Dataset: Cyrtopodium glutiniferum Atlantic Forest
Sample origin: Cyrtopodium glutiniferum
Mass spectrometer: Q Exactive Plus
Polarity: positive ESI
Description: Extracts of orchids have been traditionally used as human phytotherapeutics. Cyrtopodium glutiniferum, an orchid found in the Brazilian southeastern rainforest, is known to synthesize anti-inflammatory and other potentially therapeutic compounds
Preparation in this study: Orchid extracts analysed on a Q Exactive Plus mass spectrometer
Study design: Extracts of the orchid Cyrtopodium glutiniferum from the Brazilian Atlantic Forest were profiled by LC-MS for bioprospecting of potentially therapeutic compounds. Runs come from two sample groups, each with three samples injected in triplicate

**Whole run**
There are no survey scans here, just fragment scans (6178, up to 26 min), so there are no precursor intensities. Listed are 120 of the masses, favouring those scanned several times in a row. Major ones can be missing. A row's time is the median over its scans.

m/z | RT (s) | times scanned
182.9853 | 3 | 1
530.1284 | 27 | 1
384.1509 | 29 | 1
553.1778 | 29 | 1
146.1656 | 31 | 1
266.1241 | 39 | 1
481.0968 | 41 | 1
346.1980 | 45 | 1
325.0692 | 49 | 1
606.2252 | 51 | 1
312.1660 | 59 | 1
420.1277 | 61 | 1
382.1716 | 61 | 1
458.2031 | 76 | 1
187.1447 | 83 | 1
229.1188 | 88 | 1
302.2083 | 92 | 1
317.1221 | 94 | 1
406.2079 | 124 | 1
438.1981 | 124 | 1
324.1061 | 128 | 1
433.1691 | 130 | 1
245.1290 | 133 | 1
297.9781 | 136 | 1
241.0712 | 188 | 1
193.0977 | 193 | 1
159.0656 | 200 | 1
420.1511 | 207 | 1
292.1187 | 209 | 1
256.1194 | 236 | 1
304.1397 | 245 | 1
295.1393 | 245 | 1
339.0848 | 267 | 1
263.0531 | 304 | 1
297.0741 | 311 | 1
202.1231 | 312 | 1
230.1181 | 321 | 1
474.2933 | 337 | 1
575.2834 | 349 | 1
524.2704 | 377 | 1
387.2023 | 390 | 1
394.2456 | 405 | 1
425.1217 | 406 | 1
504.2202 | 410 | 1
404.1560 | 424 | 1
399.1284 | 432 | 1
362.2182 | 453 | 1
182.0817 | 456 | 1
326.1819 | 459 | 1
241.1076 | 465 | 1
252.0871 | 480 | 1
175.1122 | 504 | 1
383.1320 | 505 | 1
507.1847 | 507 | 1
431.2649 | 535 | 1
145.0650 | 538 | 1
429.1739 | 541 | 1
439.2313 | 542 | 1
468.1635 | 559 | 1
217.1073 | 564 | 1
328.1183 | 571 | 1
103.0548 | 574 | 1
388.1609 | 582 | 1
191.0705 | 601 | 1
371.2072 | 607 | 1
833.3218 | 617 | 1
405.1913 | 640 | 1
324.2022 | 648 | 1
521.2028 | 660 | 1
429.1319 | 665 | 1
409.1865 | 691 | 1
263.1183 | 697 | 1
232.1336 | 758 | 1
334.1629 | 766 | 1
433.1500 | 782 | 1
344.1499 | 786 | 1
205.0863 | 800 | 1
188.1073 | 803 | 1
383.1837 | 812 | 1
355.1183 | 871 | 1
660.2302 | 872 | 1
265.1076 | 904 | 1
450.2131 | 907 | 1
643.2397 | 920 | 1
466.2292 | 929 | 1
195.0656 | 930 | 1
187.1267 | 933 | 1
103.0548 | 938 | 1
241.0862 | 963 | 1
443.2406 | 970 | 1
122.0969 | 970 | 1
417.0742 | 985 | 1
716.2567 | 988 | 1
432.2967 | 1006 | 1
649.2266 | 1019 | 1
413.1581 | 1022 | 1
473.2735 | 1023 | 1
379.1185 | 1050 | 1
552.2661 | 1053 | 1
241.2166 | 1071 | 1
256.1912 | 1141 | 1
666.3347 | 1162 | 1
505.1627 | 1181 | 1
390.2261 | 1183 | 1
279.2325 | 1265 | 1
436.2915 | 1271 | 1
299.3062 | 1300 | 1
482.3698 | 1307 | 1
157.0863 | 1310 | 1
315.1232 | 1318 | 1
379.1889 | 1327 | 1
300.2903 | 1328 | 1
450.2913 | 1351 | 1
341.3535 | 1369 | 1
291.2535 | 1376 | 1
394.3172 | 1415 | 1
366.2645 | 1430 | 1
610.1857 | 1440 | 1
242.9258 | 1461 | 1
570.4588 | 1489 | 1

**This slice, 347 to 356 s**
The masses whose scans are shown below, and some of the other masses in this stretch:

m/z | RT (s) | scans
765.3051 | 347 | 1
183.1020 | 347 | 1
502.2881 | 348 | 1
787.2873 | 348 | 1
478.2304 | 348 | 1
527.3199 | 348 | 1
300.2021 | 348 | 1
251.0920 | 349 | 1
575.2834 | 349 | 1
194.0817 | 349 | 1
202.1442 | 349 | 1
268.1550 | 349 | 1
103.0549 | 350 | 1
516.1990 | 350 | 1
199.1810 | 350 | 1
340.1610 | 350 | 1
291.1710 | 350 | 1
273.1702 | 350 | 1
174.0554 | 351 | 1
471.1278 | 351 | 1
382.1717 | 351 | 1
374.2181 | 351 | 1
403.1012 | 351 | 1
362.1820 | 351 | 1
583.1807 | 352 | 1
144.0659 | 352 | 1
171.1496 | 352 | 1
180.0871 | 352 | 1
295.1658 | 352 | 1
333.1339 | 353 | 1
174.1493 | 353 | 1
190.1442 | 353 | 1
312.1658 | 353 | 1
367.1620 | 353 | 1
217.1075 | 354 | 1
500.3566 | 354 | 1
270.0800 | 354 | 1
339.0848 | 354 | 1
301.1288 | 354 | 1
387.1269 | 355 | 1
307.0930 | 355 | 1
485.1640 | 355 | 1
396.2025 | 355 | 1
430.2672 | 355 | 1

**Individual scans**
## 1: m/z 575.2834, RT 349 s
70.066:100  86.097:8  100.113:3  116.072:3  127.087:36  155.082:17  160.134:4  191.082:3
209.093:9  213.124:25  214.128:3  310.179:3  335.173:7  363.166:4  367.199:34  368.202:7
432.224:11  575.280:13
Tentative composition C27H39N6O8+.
Peak formulas, by exact mass: 575.280: C27H39N6O8+ (precursor); 432.224: C18H32N4O8+•; 367.199: C17H27N4O5+; 213.124: C10H17N2O3+; 209.093: C10H13N2O3+; 155.082: C7H11N2O2+; 127.087: C6H11N2O+; 86.097: C5H12N+; 70.066: C4H8N+

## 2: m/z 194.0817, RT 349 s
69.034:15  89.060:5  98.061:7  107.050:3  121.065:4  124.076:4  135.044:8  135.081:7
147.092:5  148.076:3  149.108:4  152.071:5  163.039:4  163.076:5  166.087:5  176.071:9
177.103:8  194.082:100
The ion is C10H12NO3+.
Peak formulas, by exact mass: 194.082: C10H12NO3+ (precursor); 176.071: C10H10NO2+ loss of H2O; 166.087: C9H12NO2+ loss of CO; 163.039: C9H7O3+ loss of CH5N; 152.071: C8H10NO2+ loss of C2H2O; 148.076: C9H10NO+ loss of CH2O2; 135.081: C9H11O+ loss of CHNO2; 135.044: C8H7O2+ loss of C2H5NO; 124.076: C7H10NO+ loss of C3H2O2; 121.065: C8H9O+ loss of C2H3NO2; 107.050: C7H7O+ loss of C3H5NO2; 98.061: C5H8NO+ loss of C5H4O2; 89.060: C4H9O2+; 69.034: C4H5O+

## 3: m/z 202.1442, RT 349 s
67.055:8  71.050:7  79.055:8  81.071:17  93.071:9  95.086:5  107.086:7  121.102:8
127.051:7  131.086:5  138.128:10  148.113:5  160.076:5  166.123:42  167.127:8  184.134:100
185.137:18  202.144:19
Ion C10H20NO3+, likely [M+H]+ of C10H19NO3; structure open.
Peak formulas, by exact mass: 202.144: C10H20NO3+ (precursor); 184.134: C10H18NO2+ loss of H2O; 166.123: C10H16NO+ loss of 2 H2O; 148.113: C10H14N+ loss of 3 H2O; 138.128: C9H16N+ loss of CH2O2 + H2O; 131.086: C10H11+; 121.102: C9H13+; 107.086: C8H11+; 95.086: C7H11+; 93.071: C7H9+; 81.071: C6H9+; 79.055: C6H7+; 71.050: C4H7O+; 67.055: C5H7+
Chance of each structure for C10H19NO3 [M+H]+: 10-amino-9-oxodecanoic acid, NCC(=O)CCCCCCCC(=O)O (0.10); something else (0.90)

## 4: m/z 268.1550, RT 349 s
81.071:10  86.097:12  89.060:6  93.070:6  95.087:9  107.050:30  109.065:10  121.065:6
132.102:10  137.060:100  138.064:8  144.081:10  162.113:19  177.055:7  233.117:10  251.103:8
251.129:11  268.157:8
The ion is C14H22NO4+.
Peak formulas, by exact mass: 268.157: C14H22NO4+ (precursor); 251.129: C14H19O4+ loss of NH3; 162.113: C7H16NO3+; 144.081: C10H10N+; 137.060: C8H9O2+; 132.102: C6H14NO2+; 121.065: C8H9O+; 109.065: C7H9O+; 107.050: C7H7O+; 95.087: C7H11+; 93.070: C7H9+; 86.097: C5H12N+; 81.071: C6H9+

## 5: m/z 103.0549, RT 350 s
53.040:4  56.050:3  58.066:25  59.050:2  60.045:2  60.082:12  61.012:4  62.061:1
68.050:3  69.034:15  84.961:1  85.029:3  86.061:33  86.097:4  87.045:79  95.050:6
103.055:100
The ion is C8H7+. Possibly formed in the source. Much of the strong signal is not assigned to this ion.

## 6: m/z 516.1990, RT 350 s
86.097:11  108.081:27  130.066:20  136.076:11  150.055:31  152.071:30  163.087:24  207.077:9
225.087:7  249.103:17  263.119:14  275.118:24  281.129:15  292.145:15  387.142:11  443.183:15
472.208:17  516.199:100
Ion C25H30N3O9+, likely [M+H]+ of C25H29N3O9; structure open.
Peak formulas, by exact mass: 516.199: C25H30N3O9+ (precursor); 443.183: C23H27N2O7+ loss of C2H3NO2; 387.142: C16H23N2O9+; 292.145: C18H18N3O+; 281.129: C17H17N2O2+; 275.118: C18H15N2O+; 263.119: C17H15N2O+; 249.103: C16H13N2O+; 225.087: C10H13N2O4+; 207.077: C10H11N2O3+; 163.087: C9H11N2O+; 152.071: C8H10NO2+; 150.055: C8H8NO2+; 136.076: C8H10NO+; 130.066: C9H8N+; 108.081: C7H10N+; 86.097: C5H12N+
Chance of each structure for C25H29N3O9 [M+H]+: Cc1ncc(COC2OC(CO)C(O)C(O)C2O)c(C2NC(C(=O)O)Cc3c2[nH]c2ccccc32)c1O (in silico) (0.21); something else (0.79)

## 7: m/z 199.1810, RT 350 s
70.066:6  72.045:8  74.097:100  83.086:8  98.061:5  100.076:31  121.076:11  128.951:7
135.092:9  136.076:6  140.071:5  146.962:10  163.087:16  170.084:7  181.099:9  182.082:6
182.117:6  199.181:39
Ion C11H23N2O+, likely [M+H]+ of C11H22N2O; structure open. Class: Organic carbonic acids and derivatives.
Peak formulas, by exact mass: 199.181: C11H23N2O+ (precursor); 100.076: C5H10NO+ loss of C6H13N; 98.061: C5H8NO+; 83.086: C6H11+; 74.097: C4H12N+; 72.045: C3H6NO+; 70.066: C4H8N+
Chance of each structure for C11H22N2O [M+H]+: 3-cyclohexyl-1,1-diethylurea, CCN(CC)C(=O)NC1CCCCC1 (0.16); 3-(cyclopentylmethyl)-1,1-diethylurea, CCN(CC)C(=O)NCC1CCCC1 (0.05); something else (0.79)

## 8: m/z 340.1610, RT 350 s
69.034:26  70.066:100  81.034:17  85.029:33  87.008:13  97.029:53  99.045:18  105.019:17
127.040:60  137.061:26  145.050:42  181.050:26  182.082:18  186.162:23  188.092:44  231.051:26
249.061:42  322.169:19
The ion is C13H26NO9+.
Peak formulas, by exact mass: 188.092: C8H14NO4+; 182.082: C9H12NO3+; 181.050: C9H9O4+; 145.050: C6H9O4+; 137.061: C8H9O2+; 127.040: C6H7O3+; 105.019: C3H5O4+; 99.045: C5H7O2+; 97.029: C5H5O2+; 87.008: C3H3O3+; 85.029: C4H5O2+; 81.034: C5H5O+; 69.034: C4H5O+

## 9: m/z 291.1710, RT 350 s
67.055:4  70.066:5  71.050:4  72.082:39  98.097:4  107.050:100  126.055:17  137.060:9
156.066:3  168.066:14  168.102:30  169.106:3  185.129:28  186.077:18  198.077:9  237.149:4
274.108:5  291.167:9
Ion C16H23N2O3+, likely [M+H]+ of C16H22N2O3; structure open.
Peak formulas, by exact mass: 237.149: C14H21O3+ loss of C2H2N2; 185.129: C9H17N2O2+; 168.102: C9H14NO2+; 168.066: C8H10NO3+; 137.060: C8H9O2+; 126.055: C6H8NO2+; 107.050: C7H7O+; 98.097: C6H12N+; 72.082: C4H10N+; 71.050: C4H7O+; 70.066: C4H8N+; 67.055: C5H7+

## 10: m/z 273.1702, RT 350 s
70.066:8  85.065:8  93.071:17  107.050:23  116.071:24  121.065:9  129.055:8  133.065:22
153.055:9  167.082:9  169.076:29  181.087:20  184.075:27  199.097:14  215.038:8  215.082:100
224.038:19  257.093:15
Ion C14H25O5+, likely [M+H]+ of C14H24O5; structure open. Much of the strong signal is not assigned to this ion.

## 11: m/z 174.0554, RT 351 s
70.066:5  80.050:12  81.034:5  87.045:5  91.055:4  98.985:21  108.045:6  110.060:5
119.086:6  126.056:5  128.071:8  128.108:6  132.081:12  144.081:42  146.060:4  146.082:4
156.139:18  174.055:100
Tentative composition C10H8NO2+. Another ion of the same compound would help confirm this.

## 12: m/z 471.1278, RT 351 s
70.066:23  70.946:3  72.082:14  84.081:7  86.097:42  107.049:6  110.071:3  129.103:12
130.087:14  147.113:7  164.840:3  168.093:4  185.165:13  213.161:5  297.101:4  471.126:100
Fragments with one fitting formula: 130.087 C6H12NO2+, 129.103 C6H13N2O+, 107.049 C7H7O+, 86.097 C5H12N+, 84.081 C5H10N+, 72.082 C4H10N+. No formula scored well. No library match.

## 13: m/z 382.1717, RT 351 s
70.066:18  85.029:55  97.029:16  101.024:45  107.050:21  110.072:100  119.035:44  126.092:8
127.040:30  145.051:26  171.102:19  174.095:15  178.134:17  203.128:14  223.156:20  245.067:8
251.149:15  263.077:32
Fragments with one fitting formula: 145.051 C6H9O4+, 127.040 C6H7O3+, 126.092 C7H12NO+, 119.035 C4H7O4+, 110.072 C5H8N3+, 107.050 C7H7O+, 101.024 C4H5O3+, 97.029 C5H5O2+, 85.029 C4H5O2+, 70.066 C4H8N+. No formula scored well. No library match.

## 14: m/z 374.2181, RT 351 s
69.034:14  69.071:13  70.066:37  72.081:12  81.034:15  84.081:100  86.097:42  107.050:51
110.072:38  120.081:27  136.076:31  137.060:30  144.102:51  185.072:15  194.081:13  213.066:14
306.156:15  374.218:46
Neutral losses: C5H8 to 306.156. Tentative formulas, best first: C18H32NO7+, score 0.74. Under C18H32NO7+: fragment formulas: 306.156 C13H24NO7+, 137.060 C8H9O2+, 107.050 C7H7O+, 81.034 C5H5O+, 69.071 C5H9+, 69.034 C4H5O+. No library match.

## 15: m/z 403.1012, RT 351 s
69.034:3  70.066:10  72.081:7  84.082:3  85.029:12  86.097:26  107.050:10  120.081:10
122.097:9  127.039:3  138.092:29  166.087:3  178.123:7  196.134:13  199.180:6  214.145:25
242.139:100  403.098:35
Fragments with one fitting formula: 138.092 C8H12NO+, 122.097 C8H12N+, 120.081 C8H10N+, 107.050 C7H7O+, 86.097 C5H12N+, 85.029 C4H5O2+, 72.081 C4H10N+. No formula scored well. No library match.

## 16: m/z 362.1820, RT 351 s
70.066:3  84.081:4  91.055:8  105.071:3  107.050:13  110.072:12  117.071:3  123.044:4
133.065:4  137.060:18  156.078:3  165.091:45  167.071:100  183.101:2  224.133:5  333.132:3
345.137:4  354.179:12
Ion C16H28NO8+, likely [M+NH4]+ of C16H24O8; structure open.
Peak formulas, by exact mass: 167.071: C9H11O3+; 165.091: C10H13O2+; 137.060: C8H9O2+; 107.050: C7H7O+; 91.055: C7H7+

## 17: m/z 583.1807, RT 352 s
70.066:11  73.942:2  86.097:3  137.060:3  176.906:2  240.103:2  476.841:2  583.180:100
Fragments with one fitting formula: 86.097 C5H12N+, 70.066 C4H8N+. No formula scored well. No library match.

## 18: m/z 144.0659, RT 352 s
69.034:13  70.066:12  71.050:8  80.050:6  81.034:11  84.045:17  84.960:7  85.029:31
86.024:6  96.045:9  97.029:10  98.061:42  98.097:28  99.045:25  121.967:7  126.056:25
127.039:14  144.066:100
The ion is C6H10NO3+.
Peak formulas, by exact mass: 144.066: C6H10NO3+ (precursor); 127.039: C6H7O3+ loss of NH3; 126.056: C6H8NO2+ loss of H2O; 99.045: C5H7O2+ loss of CH3NO; 98.061: C5H8NO+ loss of CH2O2; 97.029: C5H5O2+ loss of CH5NO; 96.045: C5H6NO+ loss of CH4O2; 86.024: C3H4NO2+ loss of C3H6O; 85.029: C4H5O2+ loss of C2H5NO; 84.045: C4H6NO+ loss of C2H4O2; 81.034: C5H5O+ loss of CH5NO2; 80.050: C5H6N+ loss of CH2O2 + H2O; 71.050: C4H7O+ loss of C2H3NO2; 70.066: C4H8N+ loss of C2H2O3; 69.034: C4H5O+ loss of C2H5NO2

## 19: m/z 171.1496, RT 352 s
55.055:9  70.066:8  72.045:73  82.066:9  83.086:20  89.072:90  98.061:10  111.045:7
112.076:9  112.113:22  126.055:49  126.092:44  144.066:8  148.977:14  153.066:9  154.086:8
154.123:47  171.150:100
Ion C9H19N2O+, likely [M+H]+ of C9H18N2O; structure open.
Peak formulas, by exact mass: 171.150: C9H19N2O+ (precursor); 154.123: C9H16NO+ loss of NH3; 126.092: C7H12NO+ loss of C2H7N; 112.113: C7H14N+ loss of C2H5NO; 112.076: C6H10NO+ loss of C3H9N; 98.061: C5H8NO+ loss of C4H11N; 89.072: C3H9N2O+ loss of C6H10; 83.086: C6H11+ loss of C3H8N2O; 82.066: C5H8N+ loss of C4H11NO; 72.045: C3H6NO+ loss of C6H13N; 70.066: C4H8N+; 55.055: C4H7+

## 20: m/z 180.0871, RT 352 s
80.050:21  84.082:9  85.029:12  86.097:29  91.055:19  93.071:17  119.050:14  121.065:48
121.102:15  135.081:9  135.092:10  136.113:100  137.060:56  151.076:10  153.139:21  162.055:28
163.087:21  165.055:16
Tentative composition C6H14NO5+. Much of the strong signal is not assigned to this ion.

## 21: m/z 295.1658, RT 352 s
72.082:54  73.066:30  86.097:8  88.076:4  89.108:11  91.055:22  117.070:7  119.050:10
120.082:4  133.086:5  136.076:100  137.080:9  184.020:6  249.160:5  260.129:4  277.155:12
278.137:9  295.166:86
Ion C15H23N2O4+, likely [M+H]+ of C15H22N2O4; structure open.
Peak formulas, by exact mass: 295.166: C15H23N2O4+ (precursor); 277.155: C15H21N2O3+ loss of H2O; 260.129: C15H18NO3+ loss of H2O + NH3; 136.076: C8H10NO+; 120.082: C8H10N+; 119.050: C8H7O+; 117.070: C9H9+; 91.055: C7H7+; 89.108: C4H13N2+; 86.097: C5H12N+; 73.066: C4H9O+; 72.082: C4H10N+

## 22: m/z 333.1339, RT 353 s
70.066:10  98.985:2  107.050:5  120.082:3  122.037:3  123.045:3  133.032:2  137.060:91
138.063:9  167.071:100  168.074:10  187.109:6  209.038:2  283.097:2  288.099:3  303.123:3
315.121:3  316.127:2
The ion is C18H21O6+.
Peak formulas, by exact mass: 167.071: C9H11O3+; 137.060: C8H9O2+; 107.050: C7H7O+

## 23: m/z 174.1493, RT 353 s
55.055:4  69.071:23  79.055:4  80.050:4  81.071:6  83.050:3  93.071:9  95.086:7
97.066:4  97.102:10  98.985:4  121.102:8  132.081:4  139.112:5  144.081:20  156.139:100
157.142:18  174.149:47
[M+H]+ of C9H19NO2; best candidate, uncertain: 9-aminononanoic acid, NCCCCCCCCC(=O)O.
Peak formulas, by exact mass: 174.149: C9H20NO2+ (precursor); 156.139: C9H18NO+ loss of H2O; 139.112: C9H15O+ loss of H2O + NH3; 121.102: C9H13+ loss of 2 H2O + NH3; 97.102: C7H13+ loss of C2H7NO2; 97.066: C6H9O+; 95.086: C7H11+; 93.071: C7H9+; 81.071: C6H9+; 79.055: C6H7+; 69.071: C5H9+
Chance of each structure for C9H19NO2 [M+H]+: 9-aminononanoic acid, NCCCCCCCCC(=O)O (0.65); something else (0.35)

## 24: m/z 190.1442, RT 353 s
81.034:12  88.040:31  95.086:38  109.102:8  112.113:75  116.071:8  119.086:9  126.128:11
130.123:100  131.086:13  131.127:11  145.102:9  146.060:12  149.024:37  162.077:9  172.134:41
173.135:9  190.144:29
Ion C9H20NO3+, likely [M+H]+ of C9H19NO3; structure open. Class: Carboxylic acids and derivatives.
Peak formulas, by exact mass: 190.144: C9H20NO3+ (precursor); 172.134: C9H18NO2+ loss of H2O; 130.123: C7H16NO+ loss of C2H4O2; 126.128: C8H16N+ loss of CH2O2 + H2O; 119.086: C9H11+; 116.071: C5H10NO2+ loss of C4H10O; 112.113: C7H14N+ loss of C2H6O3; 109.102: C8H13+; 95.086: C7H11+; 88.040: C3H6NO2+; 81.034: C5H5O+
Chance of each structure for C9H19NO3 [M+H]+: CCCCCC(O)C(N)CC(=O)O (in silico) (0.13); something else (0.87)

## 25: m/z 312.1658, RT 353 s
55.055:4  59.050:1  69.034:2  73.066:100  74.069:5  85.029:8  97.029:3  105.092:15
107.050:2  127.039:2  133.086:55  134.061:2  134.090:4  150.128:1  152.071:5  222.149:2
Ion C12H26NO8+, likely [M+NH4]+ of C12H22O8; structure open.
Peak formulas, by exact mass: 152.071: C8H10NO2+; 133.086: C6H13O3+; 105.092: C5H13O2+; 85.029: C4H5O2+; 73.066: C4H9O+; 55.055: C4H7+

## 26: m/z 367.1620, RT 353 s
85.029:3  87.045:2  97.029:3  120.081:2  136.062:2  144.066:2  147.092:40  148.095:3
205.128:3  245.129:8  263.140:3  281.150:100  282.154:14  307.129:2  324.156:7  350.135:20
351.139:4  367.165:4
Ion C16H23N4O6+, likely [M+H]+ of C16H22N4O6; structure open. Class: Benzimidazoles.
Peak formulas, by exact mass: 367.165: C16H23N4O6+ (precursor); 281.150: C14H21N2O4+ loss of C2H2N2O2; 245.129: C14H17N2O2+; 147.092: C9H11N2+

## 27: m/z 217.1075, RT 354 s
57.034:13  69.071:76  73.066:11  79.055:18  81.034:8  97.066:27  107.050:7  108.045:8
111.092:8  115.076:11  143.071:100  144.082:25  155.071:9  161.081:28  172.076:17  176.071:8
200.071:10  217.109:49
Ion C10H17O5+, likely [M+H]+ of C10H16O5; structure open.
Peak formulas, by exact mass: 217.109: C10H17O5+ (precursor); 161.081: C7H13O4+ loss of C3H4O; 155.071: C8H11O3+ loss of C2H6O2; 143.071: C7H11O3+ loss of C3H6O2; 115.076: C6H11O2+; 107.050: C7H7O+; 97.066: C6H9O+; 81.034: C5H5O+; 79.055: C6H7+; 73.066: C4H9O+; 69.071: C5H9+; 57.034: C3H5O+

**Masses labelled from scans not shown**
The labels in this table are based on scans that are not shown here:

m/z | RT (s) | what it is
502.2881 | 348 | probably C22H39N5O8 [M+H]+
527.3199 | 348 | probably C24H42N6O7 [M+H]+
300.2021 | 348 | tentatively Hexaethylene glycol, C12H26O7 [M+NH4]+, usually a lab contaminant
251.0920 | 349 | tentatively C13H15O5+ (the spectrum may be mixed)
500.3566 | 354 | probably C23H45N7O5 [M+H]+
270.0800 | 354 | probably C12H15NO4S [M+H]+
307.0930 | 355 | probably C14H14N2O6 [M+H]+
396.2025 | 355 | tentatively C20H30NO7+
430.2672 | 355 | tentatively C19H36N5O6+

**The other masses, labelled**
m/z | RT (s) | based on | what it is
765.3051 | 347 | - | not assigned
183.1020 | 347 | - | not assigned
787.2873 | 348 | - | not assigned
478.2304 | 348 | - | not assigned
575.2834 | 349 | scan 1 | tentatively C27H39N6O8+
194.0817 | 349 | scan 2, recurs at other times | C10H12NO3+ (perhaps background, or a peak's tail)
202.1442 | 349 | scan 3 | probably C10H19NO3 [M+H]+
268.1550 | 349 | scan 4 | C14H22NO4+
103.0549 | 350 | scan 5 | probably C8H7+ (the spectrum may be mixed)
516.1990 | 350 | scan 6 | probably C25H29N3O9 [M+H]+
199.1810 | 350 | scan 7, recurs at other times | probably C11H22N2O [M+H]+ (perhaps background, or a peak's tail)
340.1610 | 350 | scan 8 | C13H26NO9+
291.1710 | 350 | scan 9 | probably C16H22N2O3 [M+H]+
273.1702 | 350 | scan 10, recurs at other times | probably C14H24O5 [M+H]+ (the spectrum may be mixed) (perhaps background, or a peak's tail)
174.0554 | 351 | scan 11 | tentatively C10H8NO2+
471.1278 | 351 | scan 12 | not assigned
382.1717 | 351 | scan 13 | not assigned
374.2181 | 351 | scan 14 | not assigned
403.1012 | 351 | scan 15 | not assigned
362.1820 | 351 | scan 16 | probably C16H24O8 [M+NH4]+
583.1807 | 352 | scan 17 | not assigned
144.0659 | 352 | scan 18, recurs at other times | C6H10NO3+ (perhaps background, or a peak's tail)
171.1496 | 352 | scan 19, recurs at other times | probably C9H18N2O [M+H]+ (perhaps background, or a peak's tail)
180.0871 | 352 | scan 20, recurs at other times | tentatively C6H14NO5+ (the spectrum may be mixed) (perhaps background, or a peak's tail)
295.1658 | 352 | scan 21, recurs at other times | probably C15H22N2O4 [M+H]+ (perhaps background, or a peak's tail)
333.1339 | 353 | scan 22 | C18H21O6+
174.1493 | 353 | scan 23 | tentatively 9-aminononanoic acid, C9H19NO2 [M+H]+
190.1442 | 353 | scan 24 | probably C9H19NO3 [M+H]+
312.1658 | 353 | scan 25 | probably C12H22O8 [M+NH4]+
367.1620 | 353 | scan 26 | probably C16H22N4O6 [M+H]+
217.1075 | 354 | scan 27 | probably C10H16O5 [M+H]+
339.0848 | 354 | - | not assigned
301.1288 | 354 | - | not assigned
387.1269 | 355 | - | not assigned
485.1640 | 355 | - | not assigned